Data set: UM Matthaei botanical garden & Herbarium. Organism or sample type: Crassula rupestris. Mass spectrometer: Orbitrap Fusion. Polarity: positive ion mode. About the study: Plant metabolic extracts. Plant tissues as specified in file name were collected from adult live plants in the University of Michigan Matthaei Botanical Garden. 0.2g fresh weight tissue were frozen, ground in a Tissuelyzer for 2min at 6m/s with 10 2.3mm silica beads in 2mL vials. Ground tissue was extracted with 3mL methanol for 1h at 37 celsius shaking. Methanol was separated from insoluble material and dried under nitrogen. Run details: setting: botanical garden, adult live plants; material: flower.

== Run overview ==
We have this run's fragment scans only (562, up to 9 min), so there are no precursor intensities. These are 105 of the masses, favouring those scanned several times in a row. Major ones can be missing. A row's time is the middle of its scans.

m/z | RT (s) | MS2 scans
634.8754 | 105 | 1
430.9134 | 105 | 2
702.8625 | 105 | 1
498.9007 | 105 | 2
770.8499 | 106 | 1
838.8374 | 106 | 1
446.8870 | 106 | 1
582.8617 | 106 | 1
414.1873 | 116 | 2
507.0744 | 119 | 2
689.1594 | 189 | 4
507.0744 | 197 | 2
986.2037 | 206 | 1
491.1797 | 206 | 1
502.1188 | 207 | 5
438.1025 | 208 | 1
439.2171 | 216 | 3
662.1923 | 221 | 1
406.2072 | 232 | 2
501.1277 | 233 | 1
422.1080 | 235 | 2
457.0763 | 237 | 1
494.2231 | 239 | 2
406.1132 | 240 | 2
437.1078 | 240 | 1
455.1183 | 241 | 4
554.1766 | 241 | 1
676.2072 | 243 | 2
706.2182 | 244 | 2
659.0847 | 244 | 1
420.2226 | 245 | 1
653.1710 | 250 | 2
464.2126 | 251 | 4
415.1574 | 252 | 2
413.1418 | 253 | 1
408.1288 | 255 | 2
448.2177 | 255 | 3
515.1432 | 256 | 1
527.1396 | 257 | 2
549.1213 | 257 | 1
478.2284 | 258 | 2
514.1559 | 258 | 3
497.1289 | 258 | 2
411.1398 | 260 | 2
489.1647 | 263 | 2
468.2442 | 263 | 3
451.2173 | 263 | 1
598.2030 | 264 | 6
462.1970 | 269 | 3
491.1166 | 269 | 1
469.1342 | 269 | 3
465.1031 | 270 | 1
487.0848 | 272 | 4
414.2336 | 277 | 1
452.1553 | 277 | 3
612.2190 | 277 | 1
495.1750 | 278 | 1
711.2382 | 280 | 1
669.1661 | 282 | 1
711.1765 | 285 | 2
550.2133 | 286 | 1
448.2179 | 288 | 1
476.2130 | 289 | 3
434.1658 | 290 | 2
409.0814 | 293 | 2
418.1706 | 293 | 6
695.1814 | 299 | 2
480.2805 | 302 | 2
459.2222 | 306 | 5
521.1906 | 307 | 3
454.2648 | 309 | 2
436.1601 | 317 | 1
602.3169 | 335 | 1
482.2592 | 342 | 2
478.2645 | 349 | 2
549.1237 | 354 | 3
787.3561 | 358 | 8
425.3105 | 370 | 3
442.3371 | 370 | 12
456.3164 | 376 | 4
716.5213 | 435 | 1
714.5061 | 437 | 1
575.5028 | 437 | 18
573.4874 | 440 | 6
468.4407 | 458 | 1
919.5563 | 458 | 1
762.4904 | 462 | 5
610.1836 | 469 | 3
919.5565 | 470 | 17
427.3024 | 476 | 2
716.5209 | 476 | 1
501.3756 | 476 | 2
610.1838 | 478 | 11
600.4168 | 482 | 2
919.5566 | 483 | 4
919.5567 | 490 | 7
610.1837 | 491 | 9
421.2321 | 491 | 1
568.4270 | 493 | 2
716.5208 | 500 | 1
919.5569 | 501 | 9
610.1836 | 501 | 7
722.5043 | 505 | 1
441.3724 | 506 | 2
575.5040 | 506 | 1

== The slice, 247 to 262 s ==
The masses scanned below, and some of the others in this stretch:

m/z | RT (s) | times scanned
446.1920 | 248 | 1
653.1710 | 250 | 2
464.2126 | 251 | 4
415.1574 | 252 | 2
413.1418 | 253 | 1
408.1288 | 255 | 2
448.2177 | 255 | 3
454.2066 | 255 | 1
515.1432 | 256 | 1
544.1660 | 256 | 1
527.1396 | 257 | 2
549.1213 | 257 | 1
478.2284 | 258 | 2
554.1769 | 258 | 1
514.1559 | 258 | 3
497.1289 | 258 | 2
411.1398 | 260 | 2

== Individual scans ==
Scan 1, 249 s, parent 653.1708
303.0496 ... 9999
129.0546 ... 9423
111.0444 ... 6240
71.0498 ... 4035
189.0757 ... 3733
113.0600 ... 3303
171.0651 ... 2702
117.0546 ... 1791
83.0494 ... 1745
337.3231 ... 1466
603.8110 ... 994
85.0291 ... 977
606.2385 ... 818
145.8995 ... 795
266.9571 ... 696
Likely formula C29H32O17 ([M+H]+, ion C29H33O17+). Likely class: Flavonoids.
Peak formulas, by exact mass:
  71.0498 C4H7O+
  83.0494 C5H7O+
  85.0291 C4H5O2+
  111.0444 C6H7O2+
  113.0600 C6H9O2+
  117.0546 C5H9O3+
  129.0546 C6H9O3+
  171.0651 C8H11O4+
  189.0757 C8H13O5+
  303.0496 C15H11O7+

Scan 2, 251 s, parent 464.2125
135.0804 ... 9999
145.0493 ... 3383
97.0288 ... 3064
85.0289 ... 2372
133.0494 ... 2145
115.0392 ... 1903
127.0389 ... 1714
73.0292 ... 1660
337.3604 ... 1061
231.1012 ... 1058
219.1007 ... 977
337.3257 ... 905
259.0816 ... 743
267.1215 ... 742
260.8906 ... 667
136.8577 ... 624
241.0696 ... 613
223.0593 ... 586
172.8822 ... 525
Likely formula C20H30O11 ([M+NH4]+, ion C20H34NO11+).
Peak formulas, by exact mass:
  73.0292 C3H5O2+
  85.0289 C4H5O2+
  97.0288 C5H5O2+
  115.0392 C5H7O3+
  127.0389 C6H7O3+
  133.0494 C5H9O4+
  135.0804 C9H11O+
  145.0493 C6H9O4+
  219.1007 C13H15O3+
  223.0593 C11H11O5+
  231.1012 C14H15O3+
  241.0696 C11H13O6+
  259.0816 C11H15O7+
  267.1215 C14H19O5+

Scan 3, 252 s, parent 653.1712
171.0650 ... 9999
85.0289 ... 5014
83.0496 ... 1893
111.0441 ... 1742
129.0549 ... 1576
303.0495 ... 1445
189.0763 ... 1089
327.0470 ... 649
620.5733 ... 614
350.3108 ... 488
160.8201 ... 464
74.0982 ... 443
Likely formula C29H32O17 ([M+H]+, ion C29H33O17+). Likely class: Flavonoids.
Structure candidates for C29H32O17 [M+H]+, most likely first:
  15% CC(=O)OC1C(OCC2OC(Oc3c(-c4ccc(O)c(O)c4)oc4cc(O)cc(O)c4c3=O)C(O)C(O)C2O)OC(C)C(O)C1O (in silico)
  85% something else
Peak formulas, by exact mass:
  83.0496 C5H7O+
  85.0289 C4H5O2+
  111.0441 C6H7O2+
  129.0549 C6H9O3+
  171.0650 C8H11O4+
  189.0763 C8H13O5+
  303.0495 C15H11O7+

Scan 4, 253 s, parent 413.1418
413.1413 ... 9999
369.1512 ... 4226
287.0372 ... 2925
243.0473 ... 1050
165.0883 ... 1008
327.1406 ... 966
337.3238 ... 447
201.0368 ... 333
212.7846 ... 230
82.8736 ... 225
Likely formula C17H26O10 ([M+Na]+, ion C17H26NaO10+).
Structure candidates for C17H26O10 [M+Na]+, most likely first:
  15% CC(=O)CCC=C(C)COC1OC(COC(=O)CC(=O)O)C(O)C(O)C1O (in silico)
  85% something else
Peak formulas, by exact mass:
  165.0883 C8H14NaO2+
  201.0368 C6H10NaO6+
  243.0473 C8H12NaO7+
  287.0372 C9H12NaO9+
  327.1406 C14H24NaO7+ (loss of C3H2O3)
  369.1512 C16H26NaO8+ (loss of CO2)
  413.1413 C17H26NaO10+ precursor

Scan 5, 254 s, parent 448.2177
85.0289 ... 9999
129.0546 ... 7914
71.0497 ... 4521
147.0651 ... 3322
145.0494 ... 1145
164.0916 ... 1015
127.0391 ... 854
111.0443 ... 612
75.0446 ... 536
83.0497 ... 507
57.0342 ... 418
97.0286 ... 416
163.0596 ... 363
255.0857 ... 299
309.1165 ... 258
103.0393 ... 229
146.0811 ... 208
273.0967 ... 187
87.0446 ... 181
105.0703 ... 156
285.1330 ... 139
[M+NH4]+ of C20H30O10; a weak lead is CC1OC(OC2C(O)C(CO)OC(OCCc3ccccc3)C2O)C(O)C(O)C1O or something close to it. Likely class: Organooxygen compounds.
Peak formulas, by exact mass:
  57.0342 C3H5O+
  71.0497 C4H7O+
  75.0446 C3H7O2+
  83.0497 C5H7O+
  85.0289 C4H5O2+
  97.0286 C5H5O2+
  111.0443 C6H7O2+
  127.0391 C6H7O3+
  129.0546 C6H9O3+
  145.0494 C6H9O4+
  147.0651 C6H11O4+
  164.0916 C6H14NO4+

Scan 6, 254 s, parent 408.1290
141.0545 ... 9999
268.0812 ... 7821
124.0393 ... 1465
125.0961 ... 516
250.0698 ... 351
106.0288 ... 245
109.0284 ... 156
The ion is C19H22NO9+. Likely class: Organooxygen compounds.
Peak formulas, by exact mass:
  124.0393 C6H6NO2+
  125.0961 C8H13O+
  141.0545 C7H9O3+
  268.0812 C12H14NO6+

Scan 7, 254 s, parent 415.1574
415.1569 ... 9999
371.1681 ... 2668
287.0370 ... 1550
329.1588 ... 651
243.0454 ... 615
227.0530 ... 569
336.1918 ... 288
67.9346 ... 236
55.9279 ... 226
Likely formula C17H28O10 ([M+Na]+, ion C17H28NaO10+). This scan alone may not settle the call.
Structure candidates for C17H28O10 [M+Na]+, most likely first:
  11% C=CC(C)(C)OC1OC(COC(=O)CC(C)(O)CC(=O)O)C(O)C(O)C1O (in silico)
  3% CC(C)=CCOC1OC(COC(=O)CC(C)(O)CC(=O)O)C(O)C(O)C1O (in silico)
  86% something else
Peak formulas, by exact mass:
  227.0530 C8H12NaO6+
  287.0370 C9H12NaO9+
  371.1681 C16H28NaO8+ (loss of CO2)
  415.1569 C17H28NaO10+ precursor

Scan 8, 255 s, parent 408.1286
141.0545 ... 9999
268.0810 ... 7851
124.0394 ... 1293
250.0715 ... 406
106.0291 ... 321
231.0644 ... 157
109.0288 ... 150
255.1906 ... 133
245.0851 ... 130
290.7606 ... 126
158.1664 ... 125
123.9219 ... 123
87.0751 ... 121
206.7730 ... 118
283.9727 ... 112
The ion is C19H22NO9+. Likely class: Organooxygen compounds.
Peak formulas, by exact mass:
  124.0394 C6H6NO2+
  141.0545 C7H9O3+
  250.0715 C12H12NO5+
  268.0810 C12H14NO6+

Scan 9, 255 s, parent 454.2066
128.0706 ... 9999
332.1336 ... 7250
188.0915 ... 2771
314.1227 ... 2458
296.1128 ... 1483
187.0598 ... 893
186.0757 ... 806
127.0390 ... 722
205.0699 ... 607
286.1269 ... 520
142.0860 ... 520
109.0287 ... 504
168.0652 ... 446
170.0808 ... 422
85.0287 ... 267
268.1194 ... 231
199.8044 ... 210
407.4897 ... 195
Ion formula probably C22H32NO9+.
Peak formulas, by exact mass:
  109.0287 C6H5O2+
  127.0390 C6H7O3+
  128.0706 C6H10NO2+
  142.0860 C7H12NO2+
  168.0652 C8H10NO3+
  170.0808 C8H12NO3+
  186.0757 C8H12NO4+
  187.0598 C8H11O5+
  188.0915 C8H14NO4+
  205.0699 C8H13O6+
  296.1128 C14H18NO6+
  314.1227 C14H20NO7+
  332.1336 C14H22NO8+

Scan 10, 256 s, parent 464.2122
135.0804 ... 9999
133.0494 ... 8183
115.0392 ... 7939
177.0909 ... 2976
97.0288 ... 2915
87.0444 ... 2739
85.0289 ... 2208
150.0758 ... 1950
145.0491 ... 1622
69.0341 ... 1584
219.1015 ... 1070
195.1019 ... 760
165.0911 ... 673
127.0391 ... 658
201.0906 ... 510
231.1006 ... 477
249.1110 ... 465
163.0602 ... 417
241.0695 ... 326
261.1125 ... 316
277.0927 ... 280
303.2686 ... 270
[M+NH4]+ of C20H30O11; a weak lead is COc1ccc(CCOC2OC(COC3OC(CO)C(O)C3O)C(O)C(O)C2O)cc1 or something close to it. Likely class: Organooxygen compounds.
Structure candidates for C20H30O11 [M+NH4]+, most likely first:
  36% COc1ccc(CCOC2OC(COC3OC(CO)C(O)C3O)C(O)C(O)C2O)cc1
  4% COc1ccc(CCOC2OC(COC3OCC(O)C(O)C3O)C(O)C(O)C2O)cc1
  60% something else
Peak formulas, by exact mass:
  69.0341 C4H5O+
  85.0289 C4H5O2+
  87.0444 C4H7O2+
  97.0288 C5H5O2+
  115.0392 C5H7O3+
  127.0391 C6H7O3+
  133.0494 C5H9O4+
  135.0804 C9H11O+
  145.0491 C6H9O4+
  150.0758 C5H12NO4+
  163.0602 C6H11O5+
  165.0911 C10H13O2+
  177.0909 C11H13O2+
  195.1019 C11H15O3+
  201.0906 C13H13O2+
  219.1015 C13H15O3+
  231.1006 C14H15O3+
  249.1110 C14H17O4+

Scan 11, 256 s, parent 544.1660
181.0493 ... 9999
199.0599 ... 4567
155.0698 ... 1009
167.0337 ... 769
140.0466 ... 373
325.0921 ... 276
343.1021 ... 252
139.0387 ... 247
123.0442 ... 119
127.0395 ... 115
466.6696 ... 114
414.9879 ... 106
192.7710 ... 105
Likely formula C23H26O14 ([M+NH4]+, ion C23H30NO14+). Likely class: Tannins.
Structure candidates for C23H26O14 [M+NH4]+, most likely first:
  9% COc1cc(C(=O)OCC2OC(Oc3c(O)cc(C(=O)O)cc3OC)C(O)C(O)C2O)cc(OC)c1O (in silico)
  4% COc1cc(C(=O)OCC2OC(Oc3ccc(C(=O)O)c(O)c3OC)C(O)C(O)C2O)cc(OC)c1O (in silico)
  3% COc1cc(C(=O)OCC2OC(Oc3cc(C(=O)O)cc(OC)c3O)C(O)C(O)C2O)cc(OC)c1O (in silico)
  84% something else
Peak formulas, by exact mass:
  155.0698 C8H11O3+
  167.0337 C8H7O4+
  181.0493 C9H9O4+
  199.0599 C9H11O5+

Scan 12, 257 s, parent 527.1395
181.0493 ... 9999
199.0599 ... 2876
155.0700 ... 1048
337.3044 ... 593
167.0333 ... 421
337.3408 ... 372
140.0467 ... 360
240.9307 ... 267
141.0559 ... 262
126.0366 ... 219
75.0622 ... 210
Comes out with scan 11, and together they fit one molecule, C23H26O14, as [M+NH4]+ there and [M+H]+ here. So this ion is probably C23H27O14+.
Peak formulas, by exact mass:
  155.0700 C8H11O3+
  167.0333 C8H7O4+
  181.0493 C9H9O4+
  199.0599 C9H11O5+

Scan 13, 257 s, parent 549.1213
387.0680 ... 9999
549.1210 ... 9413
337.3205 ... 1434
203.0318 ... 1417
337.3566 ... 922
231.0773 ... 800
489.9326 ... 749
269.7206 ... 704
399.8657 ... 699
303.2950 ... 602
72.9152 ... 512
Appears at about the same time as scan 11, and the two masses fit one molecule, C23H26O14, as [M+NH4]+ there and [M+Na]+ here. The ion is then C23H26NaO14+.
Structure candidates for C23H26O14 [M+Na]+, most likely first:
  12% COc1cc(C(=O)Oc2cc(O)cc(O)c2CC(=O)OC2OC(CO)C(O)C(O)C2O)cc(OC)c1O (in silico)
  6% COc1cc(C(=O)Oc2cc(OC3OC(CO)C(O)C(O)C3O)cc(O)c2CC(=O)O)cc(OC)c1O (in silico)
  82% something else
Peak formulas, by exact mass:
  203.0318 C9H8NaO4+
  231.0773 C15H12NaO+
  387.0680 C17H16NaO9+
  549.1210 C23H26NaO14+ precursor

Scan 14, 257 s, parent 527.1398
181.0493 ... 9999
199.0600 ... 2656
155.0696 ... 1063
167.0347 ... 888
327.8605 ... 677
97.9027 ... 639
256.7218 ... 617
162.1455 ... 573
Appears at about the same time as scan 11, and together they fit one molecule, C23H26O14, as [M+NH4]+ there and [M+H]+ here. That would make the ion C23H27O14+.
Peak formulas, by exact mass:
  155.0696 C8H11O3+
  167.0347 C8H7O4+
  181.0493 C9H9O4+
  199.0600 C9H11O5+

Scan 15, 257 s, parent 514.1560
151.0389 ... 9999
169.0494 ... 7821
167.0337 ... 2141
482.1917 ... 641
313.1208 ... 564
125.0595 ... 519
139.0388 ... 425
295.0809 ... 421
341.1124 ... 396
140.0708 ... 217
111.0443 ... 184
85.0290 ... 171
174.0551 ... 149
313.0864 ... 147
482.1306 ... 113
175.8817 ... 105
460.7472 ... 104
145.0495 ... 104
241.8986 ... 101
Likely formula C22H24O13 ([M+NH4]+, ion C22H28NO13+). Likely class: Tannins.
Structure candidates for C22H24O13 [M+NH4]+, most likely first:
  12% COc1cc(C(=O)Oc2cc(OC3OC(CO)C(O)C(O)C3O)cc(O)c2CC(=O)O)ccc1O
  88% something else
Peak formulas, by exact mass:
  125.0595 C7H9O2+
  139.0388 C7H7O3+
  151.0389 C8H7O3+
  167.0337 C8H7O4+
  169.0494 C8H9O4+
  295.0809 C14H15O7+

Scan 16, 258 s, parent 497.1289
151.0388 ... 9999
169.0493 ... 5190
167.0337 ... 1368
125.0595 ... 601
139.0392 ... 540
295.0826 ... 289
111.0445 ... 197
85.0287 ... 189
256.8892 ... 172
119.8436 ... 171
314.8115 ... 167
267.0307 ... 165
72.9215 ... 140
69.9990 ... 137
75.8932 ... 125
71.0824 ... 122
Comes out with scan 15, and the two masses fit one molecule, C22H24O13, as [M+NH4]+ there and [M+H]+ here. So this ion is probably C22H25O13+.
Peak formulas, by exact mass:
  125.0595 C7H9O2+
  139.0392 C7H7O3+
  151.0388 C8H7O3+
  167.0337 C8H7O4+
  169.0493 C8H9O4+

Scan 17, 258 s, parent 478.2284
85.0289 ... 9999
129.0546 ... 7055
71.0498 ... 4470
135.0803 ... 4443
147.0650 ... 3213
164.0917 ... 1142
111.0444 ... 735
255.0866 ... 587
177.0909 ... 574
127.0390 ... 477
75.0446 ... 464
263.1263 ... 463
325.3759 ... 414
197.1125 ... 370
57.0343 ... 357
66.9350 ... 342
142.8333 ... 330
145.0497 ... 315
Likely formula C21H32O11 ([M+NH4]+, ion C21H36NO11+). Likely class: Organooxygen compounds.
Peak formulas, by exact mass:
  71.0498 C4H7O+
  75.0446 C3H7O2+
  85.0289 C4H5O2+
  111.0444 C6H7O2+
  127.0390 C6H7O3+
  129.0546 C6H9O3+
  135.0803 C9H11O+
  147.0650 C6H11O4+
  164.0917 C6H14NO4+
  177.0909 C11H13O2+
  255.0866 C12H15O6+

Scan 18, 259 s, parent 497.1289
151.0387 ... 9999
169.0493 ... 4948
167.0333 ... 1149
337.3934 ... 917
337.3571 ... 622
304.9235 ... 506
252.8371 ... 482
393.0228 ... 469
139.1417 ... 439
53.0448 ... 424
Comes out with scan 15, and the two masses fit one molecule, C22H24O13, as [M+NH4]+ there and [M+H]+ here. So this ion is probably C22H25O13+.
Peak formulas, by exact mass:
  151.0387 C8H7O3+
  167.0333 C8H7O4+
  169.0493 C8H9O4+

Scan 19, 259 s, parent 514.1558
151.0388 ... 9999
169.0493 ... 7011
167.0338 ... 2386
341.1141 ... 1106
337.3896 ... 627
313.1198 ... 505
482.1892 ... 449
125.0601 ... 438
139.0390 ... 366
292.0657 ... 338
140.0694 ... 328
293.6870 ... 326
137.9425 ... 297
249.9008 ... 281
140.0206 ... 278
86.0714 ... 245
Likely formula C22H24O13 ([M+NH4]+, ion C22H28NO13+). Likely class: Tannins.
Structure candidates for C22H24O13 [M+NH4]+, most likely first:
  12% COc1cc(C(=O)Oc2cc(OC3OC(CO)C(O)C(O)C3O)cc(O)c2CC(=O)O)ccc1O
  88% something else
Peak formulas, by exact mass:
  125.0601 C7H9O2+
  151.0388 C8H7O3+
  167.0338 C8H7O4+
  169.0493 C8H9O4+

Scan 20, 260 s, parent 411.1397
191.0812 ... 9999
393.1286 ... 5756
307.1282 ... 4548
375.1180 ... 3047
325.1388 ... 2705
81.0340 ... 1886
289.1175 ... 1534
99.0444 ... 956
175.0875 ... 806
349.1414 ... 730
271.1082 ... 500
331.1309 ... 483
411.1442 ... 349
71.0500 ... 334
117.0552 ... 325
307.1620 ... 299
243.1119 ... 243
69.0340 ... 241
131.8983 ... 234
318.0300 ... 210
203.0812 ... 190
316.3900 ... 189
Likely formula C18H22N2O9 ([M+H]+, ion C18H23N2O9+). Likely class: Diazanaphthalenes.
Structure candidates for C18H22N2O9 [M+H]+, most likely first:
  19% Cc1cc2[nH]c(=O)c(=O)n(CC(O)C(O)C(O)COC(=O)CC(=O)O)c2cc1C (in silico)
  81% something else
Peak formulas, by exact mass:
  81.0340 C5H5O+
  99.0444 C5H7O2+
  175.0875 C10H11N2O+
  191.0812 C10H11N2O2+
  271.1082 C15H15N2O3+
  289.1175 C15H17N2O4+
  307.1282 C15H19N2O5+
  325.1388 C15H21N2O6+ (loss of C3H2O3)
  375.1180 C18H19N2O7+ (loss of 2 H2O)
  393.1286 C18H21N2O8+ (loss of H2O)
  411.1442 C18H23N2O9+ precursor

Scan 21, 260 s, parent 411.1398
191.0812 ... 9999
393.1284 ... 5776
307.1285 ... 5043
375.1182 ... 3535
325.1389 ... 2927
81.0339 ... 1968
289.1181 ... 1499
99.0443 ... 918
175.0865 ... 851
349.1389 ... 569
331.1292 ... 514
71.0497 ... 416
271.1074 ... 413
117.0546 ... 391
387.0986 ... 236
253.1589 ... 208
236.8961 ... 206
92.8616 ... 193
Likely formula C18H22N2O9 ([M+H]+, ion C18H23N2O9+). Likely class: Diazanaphthalenes.
Structure candidates for C18H22N2O9 [M+H]+, most likely first:
  19% Cc1cc2[nH]c(=O)c(=O)n(CC(O)C(O)C(O)COC(=O)CC(=O)O)c2cc1C (in silico)
  81% something else
Peak formulas, by exact mass:
  71.0497 C4H7O+
  81.0339 C5H5O+
  99.0443 C5H7O2+
  175.0865 C10H11N2O+
  191.0812 C10H11N2O2+
  271.1074 C15H15N2O3+
  289.1181 C15H17N2O4+
  307.1285 C15H19N2O5+
  325.1389 C15H21N2O6+ (loss of C3H2O3)
  331.1292 C17H19N2O5+ (loss of CH4O4)
  349.1389 C17H21N2O6+ (loss of CH2O3)
  375.1182 C18H19N2O7+ (loss of 2 H2O)
  393.1284 C18H21N2O8+ (loss of H2O)

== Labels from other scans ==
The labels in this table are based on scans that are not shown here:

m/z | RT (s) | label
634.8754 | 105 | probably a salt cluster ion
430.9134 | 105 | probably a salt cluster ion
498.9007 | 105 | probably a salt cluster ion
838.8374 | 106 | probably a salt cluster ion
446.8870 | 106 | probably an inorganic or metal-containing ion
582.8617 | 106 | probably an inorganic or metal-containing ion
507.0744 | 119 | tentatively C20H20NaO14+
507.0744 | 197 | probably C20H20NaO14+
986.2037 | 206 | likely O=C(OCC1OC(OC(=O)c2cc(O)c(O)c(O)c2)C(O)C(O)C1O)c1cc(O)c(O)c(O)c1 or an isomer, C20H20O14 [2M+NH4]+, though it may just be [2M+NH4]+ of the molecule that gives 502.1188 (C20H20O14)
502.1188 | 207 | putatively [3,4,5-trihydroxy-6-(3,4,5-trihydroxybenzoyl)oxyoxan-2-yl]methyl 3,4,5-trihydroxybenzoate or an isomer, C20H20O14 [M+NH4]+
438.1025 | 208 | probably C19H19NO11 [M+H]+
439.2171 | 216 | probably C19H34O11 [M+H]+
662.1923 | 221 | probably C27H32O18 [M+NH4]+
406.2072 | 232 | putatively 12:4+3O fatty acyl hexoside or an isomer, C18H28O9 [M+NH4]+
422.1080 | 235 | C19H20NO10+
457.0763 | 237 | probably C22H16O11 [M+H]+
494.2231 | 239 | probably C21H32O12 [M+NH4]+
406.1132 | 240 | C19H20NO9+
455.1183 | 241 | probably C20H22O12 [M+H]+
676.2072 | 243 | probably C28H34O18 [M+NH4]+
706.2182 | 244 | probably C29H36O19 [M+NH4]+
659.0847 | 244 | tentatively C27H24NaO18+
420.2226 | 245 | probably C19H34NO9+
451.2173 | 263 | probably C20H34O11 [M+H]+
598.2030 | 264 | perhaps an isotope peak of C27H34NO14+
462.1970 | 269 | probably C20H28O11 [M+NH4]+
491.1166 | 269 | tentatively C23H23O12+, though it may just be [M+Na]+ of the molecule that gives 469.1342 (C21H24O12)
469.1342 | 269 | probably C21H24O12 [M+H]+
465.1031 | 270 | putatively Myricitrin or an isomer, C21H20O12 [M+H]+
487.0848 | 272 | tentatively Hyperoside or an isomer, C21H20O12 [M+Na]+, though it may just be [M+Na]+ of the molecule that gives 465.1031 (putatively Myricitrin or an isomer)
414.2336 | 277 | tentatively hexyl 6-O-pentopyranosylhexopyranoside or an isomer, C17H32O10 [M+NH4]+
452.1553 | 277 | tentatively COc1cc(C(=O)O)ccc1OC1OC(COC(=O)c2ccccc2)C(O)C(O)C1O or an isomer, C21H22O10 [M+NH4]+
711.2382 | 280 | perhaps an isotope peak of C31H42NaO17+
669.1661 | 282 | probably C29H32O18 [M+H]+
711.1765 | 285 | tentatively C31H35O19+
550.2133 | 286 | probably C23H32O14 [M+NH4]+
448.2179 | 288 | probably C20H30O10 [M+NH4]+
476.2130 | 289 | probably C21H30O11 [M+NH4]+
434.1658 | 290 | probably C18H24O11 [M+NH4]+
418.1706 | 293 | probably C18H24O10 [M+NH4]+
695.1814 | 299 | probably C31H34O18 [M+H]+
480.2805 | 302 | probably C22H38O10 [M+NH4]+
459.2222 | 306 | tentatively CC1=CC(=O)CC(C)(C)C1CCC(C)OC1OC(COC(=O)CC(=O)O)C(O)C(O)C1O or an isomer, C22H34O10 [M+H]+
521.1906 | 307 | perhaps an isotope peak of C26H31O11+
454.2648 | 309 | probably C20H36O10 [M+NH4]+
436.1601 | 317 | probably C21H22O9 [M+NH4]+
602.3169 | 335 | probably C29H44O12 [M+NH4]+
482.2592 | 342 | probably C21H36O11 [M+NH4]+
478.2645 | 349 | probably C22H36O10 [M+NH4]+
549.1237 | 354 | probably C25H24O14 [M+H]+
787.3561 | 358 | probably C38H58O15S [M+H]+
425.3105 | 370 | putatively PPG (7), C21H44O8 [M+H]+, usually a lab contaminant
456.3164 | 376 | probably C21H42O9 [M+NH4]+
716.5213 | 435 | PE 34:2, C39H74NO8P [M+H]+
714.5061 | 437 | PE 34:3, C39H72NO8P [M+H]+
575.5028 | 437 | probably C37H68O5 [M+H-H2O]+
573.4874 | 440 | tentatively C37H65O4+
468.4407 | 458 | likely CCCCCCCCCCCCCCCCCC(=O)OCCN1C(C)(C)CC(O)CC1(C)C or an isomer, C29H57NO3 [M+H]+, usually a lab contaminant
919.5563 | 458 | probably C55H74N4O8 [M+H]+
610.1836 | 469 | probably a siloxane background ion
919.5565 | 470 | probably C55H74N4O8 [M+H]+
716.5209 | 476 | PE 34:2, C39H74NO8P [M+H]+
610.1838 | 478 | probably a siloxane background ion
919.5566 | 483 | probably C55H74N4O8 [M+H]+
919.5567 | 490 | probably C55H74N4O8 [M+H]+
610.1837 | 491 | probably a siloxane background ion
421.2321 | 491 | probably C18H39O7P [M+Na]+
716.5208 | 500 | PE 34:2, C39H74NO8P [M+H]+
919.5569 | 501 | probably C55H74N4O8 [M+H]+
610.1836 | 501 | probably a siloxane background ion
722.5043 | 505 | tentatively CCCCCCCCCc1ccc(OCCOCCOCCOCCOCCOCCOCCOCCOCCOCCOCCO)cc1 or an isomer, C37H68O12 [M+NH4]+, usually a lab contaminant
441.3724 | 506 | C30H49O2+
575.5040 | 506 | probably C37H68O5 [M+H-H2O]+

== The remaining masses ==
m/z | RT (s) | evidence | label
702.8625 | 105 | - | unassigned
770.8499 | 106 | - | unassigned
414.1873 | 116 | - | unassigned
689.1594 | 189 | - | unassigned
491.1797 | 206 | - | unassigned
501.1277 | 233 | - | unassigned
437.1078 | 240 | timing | probably [M+H-H2O]+ of the molecule that gives 455.1183 (C20H22O12)
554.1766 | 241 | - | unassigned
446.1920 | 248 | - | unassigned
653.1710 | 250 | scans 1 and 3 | probably C29H32O17 [M+H]+
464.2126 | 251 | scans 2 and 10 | tentatively COc1ccc(CCOC2OC(COC3OC(CO)C(O)C3O)C(O)C(O)C2O)cc1 or an isomer, C20H30O11 [M+NH4]+
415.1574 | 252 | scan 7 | probably C17H28O10 [M+Na]+
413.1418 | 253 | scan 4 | probably C17H26O10 [M+Na]+
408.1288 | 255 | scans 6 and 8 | C19H22NO9+
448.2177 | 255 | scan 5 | tentatively CC1OC(OC2C(O)C(CO)OC(OCCc3ccccc3)C2O)C(O)C(O)C1O or an isomer, C20H30O10 [M+NH4]+
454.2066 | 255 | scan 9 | tentatively C22H32NO9+
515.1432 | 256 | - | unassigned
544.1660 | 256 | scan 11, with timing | probably [M+NH4]+ of the molecule that gives 527.1396 (C23H26O14)
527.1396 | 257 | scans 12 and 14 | probably C23H26O14 [M+H]+
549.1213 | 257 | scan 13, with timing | probably [M+Na]+ of the molecule that gives 527.1396 (C23H26O14)
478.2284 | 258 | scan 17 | probably C21H32O11 [M+NH4]+
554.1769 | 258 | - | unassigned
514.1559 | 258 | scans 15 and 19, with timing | probably [M+NH4]+ of the molecule that gives 497.1289 (C22H24O13)
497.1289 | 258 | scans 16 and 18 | probably C22H24O13 [M+H]+
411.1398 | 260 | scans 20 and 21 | probably C18H22N2O9 [M+H]+
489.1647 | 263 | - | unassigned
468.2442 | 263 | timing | probably [M+NH4]+ of the molecule that gives 451.2173 (C20H34O11)
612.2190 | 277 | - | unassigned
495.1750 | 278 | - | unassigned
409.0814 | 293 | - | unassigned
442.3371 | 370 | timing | probably [M+NH4]+ of the molecule that gives 425.3105 (putatively PPG (7)), usually a lab contaminant
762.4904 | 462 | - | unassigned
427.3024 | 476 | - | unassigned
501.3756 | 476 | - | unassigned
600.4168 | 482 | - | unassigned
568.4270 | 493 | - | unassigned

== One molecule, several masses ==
- At 241 s, 2 masses probably come from one molecule, C20H22O12: 455.1183 [M+H]+ and 437.1078 [M+H-H2O]+.
- At 257 s, 3 masses probably come from one molecule, C23H26O14: 527.1396 [M+H]+, 549.1213 [M+Na]+ and 544.1660 [M+NH4]+.
- At 258 s, 2 masses probably come from one molecule, C22H24O13: 497.1289 [M+H]+ and 514.1559 [M+NH4]+.
- At 263 s, 2 masses probably come from one molecule, C20H34O11: 451.2173 [M+H]+ and 468.2442 [M+NH4]+.
- At 370 s, 2 masses probably come from one molecule, putatively PPG (7) (C21H44O8), usually a lab contaminant: 425.3105 [M+H]+ and 442.3371 [M+NH4]+.